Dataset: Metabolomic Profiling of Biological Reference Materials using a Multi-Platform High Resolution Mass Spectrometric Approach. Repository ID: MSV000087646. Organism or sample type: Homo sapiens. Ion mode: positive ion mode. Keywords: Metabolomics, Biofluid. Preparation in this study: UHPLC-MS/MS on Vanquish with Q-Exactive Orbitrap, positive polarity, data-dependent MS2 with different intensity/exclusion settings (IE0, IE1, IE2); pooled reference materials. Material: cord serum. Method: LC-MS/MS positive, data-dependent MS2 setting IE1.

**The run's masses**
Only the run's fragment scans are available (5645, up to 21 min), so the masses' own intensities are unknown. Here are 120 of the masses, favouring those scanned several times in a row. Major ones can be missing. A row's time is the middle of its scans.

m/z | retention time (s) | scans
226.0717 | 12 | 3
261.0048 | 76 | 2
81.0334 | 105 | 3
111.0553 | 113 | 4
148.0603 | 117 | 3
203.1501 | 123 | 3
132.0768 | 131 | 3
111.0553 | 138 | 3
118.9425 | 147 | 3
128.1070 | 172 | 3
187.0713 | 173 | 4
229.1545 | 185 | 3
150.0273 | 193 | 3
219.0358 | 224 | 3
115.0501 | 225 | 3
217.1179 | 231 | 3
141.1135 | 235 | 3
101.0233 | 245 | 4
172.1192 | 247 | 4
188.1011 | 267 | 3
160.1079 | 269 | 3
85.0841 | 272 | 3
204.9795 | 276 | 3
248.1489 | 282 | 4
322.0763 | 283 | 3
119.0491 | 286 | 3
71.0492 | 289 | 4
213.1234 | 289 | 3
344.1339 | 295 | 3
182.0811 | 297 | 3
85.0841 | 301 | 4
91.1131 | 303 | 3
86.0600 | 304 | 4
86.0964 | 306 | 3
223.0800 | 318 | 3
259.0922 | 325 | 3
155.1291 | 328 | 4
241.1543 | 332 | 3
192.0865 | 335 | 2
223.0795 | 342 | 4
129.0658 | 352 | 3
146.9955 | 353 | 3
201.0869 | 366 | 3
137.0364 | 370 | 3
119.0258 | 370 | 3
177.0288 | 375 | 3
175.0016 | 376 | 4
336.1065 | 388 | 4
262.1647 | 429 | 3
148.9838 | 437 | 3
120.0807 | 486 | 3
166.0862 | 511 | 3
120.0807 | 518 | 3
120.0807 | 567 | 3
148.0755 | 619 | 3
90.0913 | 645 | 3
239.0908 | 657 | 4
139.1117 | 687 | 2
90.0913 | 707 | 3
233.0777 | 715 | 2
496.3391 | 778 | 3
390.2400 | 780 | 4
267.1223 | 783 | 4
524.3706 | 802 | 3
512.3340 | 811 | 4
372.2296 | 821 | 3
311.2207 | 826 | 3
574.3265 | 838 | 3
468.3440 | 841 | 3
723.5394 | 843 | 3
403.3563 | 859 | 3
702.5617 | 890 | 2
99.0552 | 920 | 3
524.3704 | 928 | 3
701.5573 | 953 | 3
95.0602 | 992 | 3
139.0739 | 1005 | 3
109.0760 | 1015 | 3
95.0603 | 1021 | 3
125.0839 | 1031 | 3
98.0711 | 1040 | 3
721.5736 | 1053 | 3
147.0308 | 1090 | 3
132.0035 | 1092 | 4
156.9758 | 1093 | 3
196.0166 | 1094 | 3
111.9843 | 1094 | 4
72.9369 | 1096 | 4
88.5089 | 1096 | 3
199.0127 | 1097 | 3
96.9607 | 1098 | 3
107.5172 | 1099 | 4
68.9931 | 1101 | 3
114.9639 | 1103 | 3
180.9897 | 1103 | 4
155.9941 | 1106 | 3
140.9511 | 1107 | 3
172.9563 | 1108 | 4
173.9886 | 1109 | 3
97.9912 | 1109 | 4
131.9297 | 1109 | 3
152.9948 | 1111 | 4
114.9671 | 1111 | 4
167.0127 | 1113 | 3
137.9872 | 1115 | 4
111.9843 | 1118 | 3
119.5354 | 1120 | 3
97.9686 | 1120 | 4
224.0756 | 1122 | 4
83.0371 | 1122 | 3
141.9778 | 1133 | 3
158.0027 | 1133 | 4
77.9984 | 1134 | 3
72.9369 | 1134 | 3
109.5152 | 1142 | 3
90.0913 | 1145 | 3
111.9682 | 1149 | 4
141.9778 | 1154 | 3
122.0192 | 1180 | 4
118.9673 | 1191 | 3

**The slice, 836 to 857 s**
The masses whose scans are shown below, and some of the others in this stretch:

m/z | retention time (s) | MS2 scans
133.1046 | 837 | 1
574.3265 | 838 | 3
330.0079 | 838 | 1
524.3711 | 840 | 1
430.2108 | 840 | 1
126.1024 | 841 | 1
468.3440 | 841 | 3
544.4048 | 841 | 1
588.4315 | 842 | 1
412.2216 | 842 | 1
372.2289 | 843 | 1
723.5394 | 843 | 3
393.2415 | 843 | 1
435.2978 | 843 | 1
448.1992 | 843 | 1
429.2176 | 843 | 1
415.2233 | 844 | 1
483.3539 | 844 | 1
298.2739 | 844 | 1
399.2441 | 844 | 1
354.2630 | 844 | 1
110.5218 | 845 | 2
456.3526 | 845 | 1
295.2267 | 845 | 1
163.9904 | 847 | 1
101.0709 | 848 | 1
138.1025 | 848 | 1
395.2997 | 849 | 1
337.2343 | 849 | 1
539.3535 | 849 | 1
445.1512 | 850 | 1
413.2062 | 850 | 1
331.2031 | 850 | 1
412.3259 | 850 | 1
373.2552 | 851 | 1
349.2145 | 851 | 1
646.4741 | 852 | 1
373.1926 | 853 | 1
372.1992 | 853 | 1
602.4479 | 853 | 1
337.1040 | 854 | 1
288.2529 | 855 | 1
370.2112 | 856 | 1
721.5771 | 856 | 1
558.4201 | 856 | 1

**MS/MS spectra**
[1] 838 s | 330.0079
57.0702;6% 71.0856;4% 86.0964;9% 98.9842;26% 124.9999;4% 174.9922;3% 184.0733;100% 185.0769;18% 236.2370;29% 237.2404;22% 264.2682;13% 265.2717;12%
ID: By mass alone: 86.0964 C5H12N+, 57.0702 C4H9+.

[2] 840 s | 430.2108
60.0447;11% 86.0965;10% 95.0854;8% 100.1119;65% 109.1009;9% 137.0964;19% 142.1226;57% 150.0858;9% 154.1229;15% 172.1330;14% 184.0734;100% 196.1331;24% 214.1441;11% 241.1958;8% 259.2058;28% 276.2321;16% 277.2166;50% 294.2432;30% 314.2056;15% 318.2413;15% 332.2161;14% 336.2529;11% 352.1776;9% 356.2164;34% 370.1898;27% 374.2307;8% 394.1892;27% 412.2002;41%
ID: Mass differences fit H2O to 412.2002, 2 H2O to 394.1892, C2H4O2 to 370.1898. By mass alone: 172.1330 C9H18NO2+, 154.1229 C9H16NO+, 142.1226 C8H16NO+, 137.0964 C9H13O+, 109.1009 C8H13+, 100.1119 C6H14N+, 95.0854 C7H11+, 86.0965 C5H12N+, 60.0447 C2H6NO+.

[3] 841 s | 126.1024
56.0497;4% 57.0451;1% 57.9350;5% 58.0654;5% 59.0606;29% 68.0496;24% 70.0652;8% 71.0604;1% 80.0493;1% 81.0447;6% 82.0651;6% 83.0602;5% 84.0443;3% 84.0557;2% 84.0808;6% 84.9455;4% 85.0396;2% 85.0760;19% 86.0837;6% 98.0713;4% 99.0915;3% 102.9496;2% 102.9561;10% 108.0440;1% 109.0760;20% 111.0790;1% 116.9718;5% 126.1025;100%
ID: Ion formula C6H12N3+; adduct and structure open. Estimated probability 1.00.
Peaks:
  56.0497: C3H6N+
  58.0654: C3H8N+
  59.0606: C2H7N2+
  68.0496: C4H6N+
  70.0652: C4H8N+
  71.0604: C3H7N2+
  80.0493: C5H6N+
  81.0447: C4H5N2+
  82.0651: C5H8N+
  83.0602: C4H7N2+
  84.0557: C3H6N3+
  84.0808: C5H10N+
  85.0760: C4H9N2+
  98.0713: C4H8N3+
  99.0915: C5H11N2+
  109.0760: C6H9N2+
  126.1025: precursor

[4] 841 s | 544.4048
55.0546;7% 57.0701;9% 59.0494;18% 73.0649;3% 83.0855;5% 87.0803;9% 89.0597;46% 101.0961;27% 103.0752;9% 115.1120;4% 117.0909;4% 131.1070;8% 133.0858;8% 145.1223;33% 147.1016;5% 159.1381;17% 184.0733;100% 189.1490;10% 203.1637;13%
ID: By mass alone: 159.1381 C9H19O2+, 147.1016 C7H15O3+, 145.1223 C8H17O2+, 133.0858 C6H13O3+, 131.1070 C7H15O2+, 103.0752 C5H11O2+, 101.0961 C6H13O+, 89.0597 C4H9O2+, 87.0803 C5H11O+, 59.0494 C3H7O+, 57.0701 C4H9+, 55.0546 C4H7+. Often a marker: 89.0597 (polyethylene glycol unit); isomers are possible.

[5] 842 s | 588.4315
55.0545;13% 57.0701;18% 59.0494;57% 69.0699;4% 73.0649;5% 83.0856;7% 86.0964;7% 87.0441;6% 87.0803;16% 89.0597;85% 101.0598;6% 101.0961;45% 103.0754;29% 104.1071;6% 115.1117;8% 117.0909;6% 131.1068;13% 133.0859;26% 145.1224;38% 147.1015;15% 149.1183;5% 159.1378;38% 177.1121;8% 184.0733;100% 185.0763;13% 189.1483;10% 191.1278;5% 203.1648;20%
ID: By mass alone: 159.1378 C9H19O2+, 147.1015 C7H15O3+, 145.1224 C8H17O2+, 133.0859 C6H13O3+, 131.1068 C7H15O2+, 117.0909 C6H13O2+, 115.1117 C7H15O+, 104.1071 C5H14NO+, 103.0754 C5H11O2+, 101.0961 C6H13O+, 101.0598 C5H9O2+, 89.0597 C4H9O2+, 87.0803 C5H11O+, 87.0441 C4H7O2+, 86.0964 C5H12N+, 83.0856 C6H11+, 73.0649 C4H9O+, 59.0494 C3H7O+, 57.0701 C4H9+, 55.0545 C4H7+. Often a marker: 133.0859 (polyethylene glycol unit), 89.0597 (polyethylene glycol unit); isomers are possible.

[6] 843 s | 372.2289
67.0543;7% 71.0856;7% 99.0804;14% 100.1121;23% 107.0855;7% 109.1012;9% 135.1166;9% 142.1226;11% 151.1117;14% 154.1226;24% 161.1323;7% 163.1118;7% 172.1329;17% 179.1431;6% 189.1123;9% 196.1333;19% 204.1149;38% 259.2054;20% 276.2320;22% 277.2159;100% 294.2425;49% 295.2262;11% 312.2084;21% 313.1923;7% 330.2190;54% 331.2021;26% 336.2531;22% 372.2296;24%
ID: Mass differences fit HCl to 336.2531, C2H2O to 330.2190, C2H4O2 to 312.2084. By mass alone: 172.1329 C9H18NO2+, 163.1118 C11H15O+, 161.1323 C12H17+, 154.1226 C9H16NO+, 151.1117 C10H15O+, 142.1226 C8H16NO+, 135.1166 C10H15+, 109.1012 C8H13+, 107.0855 C8H11+, 100.1121 C6H14N+, 99.0804 C6H11O+, 71.0856 C5H11+, 67.0543 C5H7+. Candidate ion formulas, none certain: C19H35NO4P+, score 0.42.

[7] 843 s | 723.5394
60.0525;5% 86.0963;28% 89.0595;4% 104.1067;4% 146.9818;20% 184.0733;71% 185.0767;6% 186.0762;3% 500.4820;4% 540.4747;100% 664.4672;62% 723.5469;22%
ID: [M+Na]+ of SM 34:2;O2, C39H77N2O6P. Estimated probability 0.95.
Peaks:
  86.0963: C5H12N+
  104.1067: C5H14NO+
  146.9818: C2H5NaO4P+
  540.4747: C34H63NNaO2+
  664.4672: C36H68NNaO6P+
  723.5469: precursor

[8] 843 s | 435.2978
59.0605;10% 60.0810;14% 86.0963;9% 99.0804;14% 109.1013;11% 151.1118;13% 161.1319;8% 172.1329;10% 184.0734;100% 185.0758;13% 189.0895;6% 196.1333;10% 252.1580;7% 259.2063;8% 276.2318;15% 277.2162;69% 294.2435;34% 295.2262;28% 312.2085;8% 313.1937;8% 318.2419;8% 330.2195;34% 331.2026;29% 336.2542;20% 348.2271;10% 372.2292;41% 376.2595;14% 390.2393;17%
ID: Mass differences fit C2H7N to 390.2393. By mass alone: 172.1329 C9H18NO2+, 161.1319 C12H17+, 151.1118 C10H15O+, 109.1013 C8H13+, 99.0804 C6H11O+, 86.0963 C5H12N+, 60.0810 C3H10N+, 59.0605 C2H7N2+.

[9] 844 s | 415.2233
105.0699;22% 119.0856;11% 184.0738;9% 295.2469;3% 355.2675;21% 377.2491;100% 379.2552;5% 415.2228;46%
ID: By mass alone: 119.0856 C9H11+, 105.0699 C8H9+.

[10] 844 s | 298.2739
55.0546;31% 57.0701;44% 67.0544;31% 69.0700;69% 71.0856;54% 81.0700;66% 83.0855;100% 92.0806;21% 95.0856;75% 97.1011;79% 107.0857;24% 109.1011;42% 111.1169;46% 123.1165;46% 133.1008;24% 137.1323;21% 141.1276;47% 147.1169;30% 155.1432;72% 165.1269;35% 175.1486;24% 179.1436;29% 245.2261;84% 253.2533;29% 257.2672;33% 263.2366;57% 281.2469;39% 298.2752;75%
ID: Ion formula C18H36NO2+; adduct and structure open. Estimated probability 1.00.
Peaks:
  55.0546: C4H7+
  57.0701: C4H9+
  67.0544: C5H7+
  69.0700: C5H9+
  71.0856: C5H11+
  81.0700: C6H9+
  83.0855: C6H11+
  95.0856: C7H11+
  97.1011: C7H13+
  107.0857: C8H11+
  109.1011: C8H13+
  111.1169: C8H15+
  123.1165: C9H15+
  133.1008: C10H13+
  137.1323: C10H17+
  141.1276: C9H17O+
  147.1169: C11H15+
  155.1432: C10H19O+
  245.2261: C18H29+
  253.2533: C17H33O+
  263.2366: C18H31O+
  281.2469: C18H33O2+
  298.2752: precursor

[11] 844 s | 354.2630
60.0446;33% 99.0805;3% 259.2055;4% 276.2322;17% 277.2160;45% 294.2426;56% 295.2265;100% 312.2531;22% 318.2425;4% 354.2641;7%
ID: Ion formula C20H36NO4+; adduct and structure open. Estimated probability 0.99.
Peaks:
  60.0446: C2H6NO+
  276.2322: C18H30NO+
  277.2160: C18H29O2+
  294.2426: C18H32NO2+
  295.2265: C18H31O3+
  312.2531: C18H34NO3+
  354.2641: precursor

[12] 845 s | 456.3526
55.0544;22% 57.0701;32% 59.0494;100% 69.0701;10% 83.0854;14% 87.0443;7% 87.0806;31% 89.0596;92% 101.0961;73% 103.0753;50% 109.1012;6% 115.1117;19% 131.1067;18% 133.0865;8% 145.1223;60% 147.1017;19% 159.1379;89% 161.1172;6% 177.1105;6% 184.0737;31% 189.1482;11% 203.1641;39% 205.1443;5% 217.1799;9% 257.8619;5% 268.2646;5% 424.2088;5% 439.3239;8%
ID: By mass alone: 161.1172 C8H17O3+, 159.1379 C9H19O2+, 147.1017 C7H15O3+, 145.1223 C8H17O2+, 133.0865 C6H13O3+, 131.1067 C7H15O2+, 115.1117 C7H15O+, 109.1012 C8H13+, 103.0753 C5H11O2+, 101.0961 C6H13O+, 89.0596 C4H9O2+, 87.0806 C5H11O+, 87.0443 C4H7O2+, 83.0854 C6H11+, 69.0701 C5H9+, 59.0494 C3H7O+, 57.0701 C4H9+, 55.0544 C4H7+. Often a marker: 89.0596 (polyethylene glycol unit); isomers are possible.

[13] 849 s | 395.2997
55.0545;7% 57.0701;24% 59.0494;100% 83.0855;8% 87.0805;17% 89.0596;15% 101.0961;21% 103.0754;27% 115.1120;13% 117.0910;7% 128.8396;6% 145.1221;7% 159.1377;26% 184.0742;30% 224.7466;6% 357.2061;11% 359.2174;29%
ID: Ion C20H43O7+, likely [M+H]+ of C20H42O7; structure open. Estimated probability 0.93. Likely class: Organooxygen compounds.
Peaks:
  55.0545: C4H7+
  57.0701: C4H9+
  59.0494: C3H7O+
  83.0855: C6H11+
  87.0805: C5H11O+
  89.0596: C4H9O2+
  101.0961: C6H13O+
  103.0754: C5H11O2+
  115.1120: C7H15O+
  117.0910: C6H13O2+
  145.1221: C8H17O2+
  159.1377: C9H19O2+

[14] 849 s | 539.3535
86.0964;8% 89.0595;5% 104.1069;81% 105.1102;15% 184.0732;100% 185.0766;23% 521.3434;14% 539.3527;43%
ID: Likely the lipid LPC 18:1;O (C26H52NO8P, [M+H]+). The selected precursor is its M+1 isotope peak. Estimated probability 0.73.

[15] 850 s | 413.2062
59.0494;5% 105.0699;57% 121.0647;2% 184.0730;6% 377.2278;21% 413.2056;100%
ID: By mass alone: 105.0699 C8H9+, 59.0494 C3H7O+.

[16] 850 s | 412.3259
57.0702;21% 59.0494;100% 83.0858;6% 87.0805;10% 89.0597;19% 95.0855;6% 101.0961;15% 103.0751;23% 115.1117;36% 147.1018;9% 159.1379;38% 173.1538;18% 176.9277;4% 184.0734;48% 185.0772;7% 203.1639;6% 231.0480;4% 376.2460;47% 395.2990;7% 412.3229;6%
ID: Elutes with scan 13, and the two masses fit one molecule, C20H42O7, as [M+H]+ there and [M+NH4]+ here. From this scan alone: By mass alone: 173.1538 C10H21O2+, 159.1379 C9H19O2+, 147.1018 C7H15O3+, 115.1117 C7H15O+, 103.0751 C5H11O2+, 101.0961 C6H13O+, 95.0855 C7H11+, 89.0597 C4H9O2+, 87.0805 C5H11O+, 83.0858 C6H11+, 59.0494 C3H7O+, 57.0702 C4H9+. Often a marker: 89.0597 (polyethylene glycol unit); isomers are possible.

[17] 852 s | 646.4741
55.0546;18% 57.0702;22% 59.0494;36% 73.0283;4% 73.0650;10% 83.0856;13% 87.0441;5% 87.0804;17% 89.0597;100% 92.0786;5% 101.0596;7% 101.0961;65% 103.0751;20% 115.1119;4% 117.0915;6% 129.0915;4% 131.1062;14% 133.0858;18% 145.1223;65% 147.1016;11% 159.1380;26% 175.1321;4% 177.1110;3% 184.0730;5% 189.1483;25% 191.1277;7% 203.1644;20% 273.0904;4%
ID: Ion C31H68NO12+, likely [M+NH4]+ of C31H64O12; structure open. Estimated probability 0.99. Likely class: Organooxygen compounds.
Peaks:
  55.0546: C4H7+
  57.0702: C4H9+
  59.0494: C3H7O+
  73.0650: C4H9O+
  83.0856: C6H11+
  87.0441: C4H7O2+
  87.0804: C5H11O+
  89.0597: C4H9O2+
  101.0596: C5H9O2+
  101.0961: C6H13O+
  103.0751: C5H11O2+
  115.1119: C7H15O+
  117.0915: C6H13O2+
  131.1062: C7H15O2+
  133.0858: C6H13O3+
  145.1223: C8H17O2+
  147.1016: C7H15O3+
  159.1380: C9H19O2+
  189.1483: C10H21O3+
  191.1277: C9H19O4+
  203.1644: C11H23O3+

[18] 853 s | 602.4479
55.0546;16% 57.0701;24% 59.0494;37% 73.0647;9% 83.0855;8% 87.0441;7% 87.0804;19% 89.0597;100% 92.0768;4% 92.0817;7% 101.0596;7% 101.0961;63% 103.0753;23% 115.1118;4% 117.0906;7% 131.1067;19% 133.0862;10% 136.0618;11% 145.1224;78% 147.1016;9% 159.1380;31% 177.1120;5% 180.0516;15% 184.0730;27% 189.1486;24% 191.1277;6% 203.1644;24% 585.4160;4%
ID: Tentatively CCCCCOCCOCCOCCOCCOCCOCCOCCOCCOCCOCCOCCCC or a related isomer (C29H60O11, [M+NH4]+). Estimated probability 0.52.
Peaks:
  55.0546: C4H7+
  57.0701: C4H9+
  59.0494: C3H7O+
  73.0647: C4H9O+
  83.0855: C6H11+
  87.0441: C4H7O2+
  87.0804: C5H11O+
  89.0597: C4H9O2+
  101.0596: C5H9O2+
  101.0961: C6H13O+
  103.0753: C5H11O2+
  117.0906: C6H13O2+
  131.1067: C7H15O2+
  133.0862: C6H13O3+
  145.1224: C8H17O2+
  147.1016: C7H15O3+
  159.1380: C9H19O2+
  177.1120: C8H17O4+
  189.1486: C10H21O3+
  191.1277: C9H19O4+
  203.1644: C11H23O3+

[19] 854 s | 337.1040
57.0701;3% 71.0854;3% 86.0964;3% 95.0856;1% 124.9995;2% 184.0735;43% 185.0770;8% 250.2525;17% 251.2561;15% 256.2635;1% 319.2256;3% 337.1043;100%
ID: By mass alone: 86.0964 C5H12N+, 71.0854 C5H11+, 57.0701 C4H9+.

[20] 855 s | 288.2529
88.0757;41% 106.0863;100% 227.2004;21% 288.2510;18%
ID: [M+H]+ of C16H33NO3: Lauryl diethanolamide, CCCCCCCCCCCC(=O)N(CCO)CCO, or an isomer much like it. Estimated probability 0.99. Likely class: Fatty Acyls.
Possible structures for C16H33NO3 [M+H]+ (probability):
  Lauryl diethanolamide, CCCCCCCCCCCC(=O)N(CCO)CCO: 0.14
  none of these: 0.86
Peaks:
  88.0757: C4H10NO+
  106.0863: C4H12NO2+
  227.2004: C14H27O2+
  288.2510: precursor

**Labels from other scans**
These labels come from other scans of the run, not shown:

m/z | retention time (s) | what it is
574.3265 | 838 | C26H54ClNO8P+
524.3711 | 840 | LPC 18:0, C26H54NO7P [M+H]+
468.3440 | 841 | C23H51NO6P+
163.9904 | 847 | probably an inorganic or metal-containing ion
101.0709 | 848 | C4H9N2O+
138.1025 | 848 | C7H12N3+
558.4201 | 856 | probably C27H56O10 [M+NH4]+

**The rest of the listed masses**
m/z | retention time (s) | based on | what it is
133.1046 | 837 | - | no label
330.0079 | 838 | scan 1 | no label
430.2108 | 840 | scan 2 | no label
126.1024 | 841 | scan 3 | C6H12N3+
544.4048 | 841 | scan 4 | no label
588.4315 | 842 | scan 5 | no label
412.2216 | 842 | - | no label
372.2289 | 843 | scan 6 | no label
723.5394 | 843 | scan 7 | SM 34:2;O2, C39H77N2O6P [M+Na]+
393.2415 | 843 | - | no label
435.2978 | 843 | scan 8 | no label
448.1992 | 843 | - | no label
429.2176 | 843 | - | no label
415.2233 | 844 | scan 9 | no label
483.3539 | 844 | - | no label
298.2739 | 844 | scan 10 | C18H36NO2+
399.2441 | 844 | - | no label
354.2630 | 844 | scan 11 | C20H36NO4+
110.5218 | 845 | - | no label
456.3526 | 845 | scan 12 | no label
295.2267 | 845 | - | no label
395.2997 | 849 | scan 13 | probably C20H42O7 [M+H]+
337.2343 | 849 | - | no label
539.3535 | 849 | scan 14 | perhaps an isotope peak of C26H53NO8P+
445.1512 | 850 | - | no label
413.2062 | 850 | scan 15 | no label
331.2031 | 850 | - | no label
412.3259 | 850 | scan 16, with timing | probably [M+NH4]+ of the molecule that gives 395.2997 (C20H42O7)
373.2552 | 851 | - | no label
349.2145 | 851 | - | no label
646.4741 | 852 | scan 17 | probably C31H64O12 [M+NH4]+
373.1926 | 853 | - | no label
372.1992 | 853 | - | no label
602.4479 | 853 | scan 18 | tentatively CCCCCOCCOCCOCCOCCOCCOCCOCCOCCOCCOCCOCCCC or an isomer, C29H60O11 [M+NH4]+, usually a lab contaminant
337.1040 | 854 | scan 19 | no label
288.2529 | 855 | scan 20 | Lauryl diethanolamide or an isomer, C16H33NO3 [M+H]+, usually a lab contaminant
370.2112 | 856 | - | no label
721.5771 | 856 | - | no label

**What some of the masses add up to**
- At 849 s, 2 masses probably come from one molecule, C20H42O7: 395.2997 [M+H]+ and 412.3259 [M+NH4]+.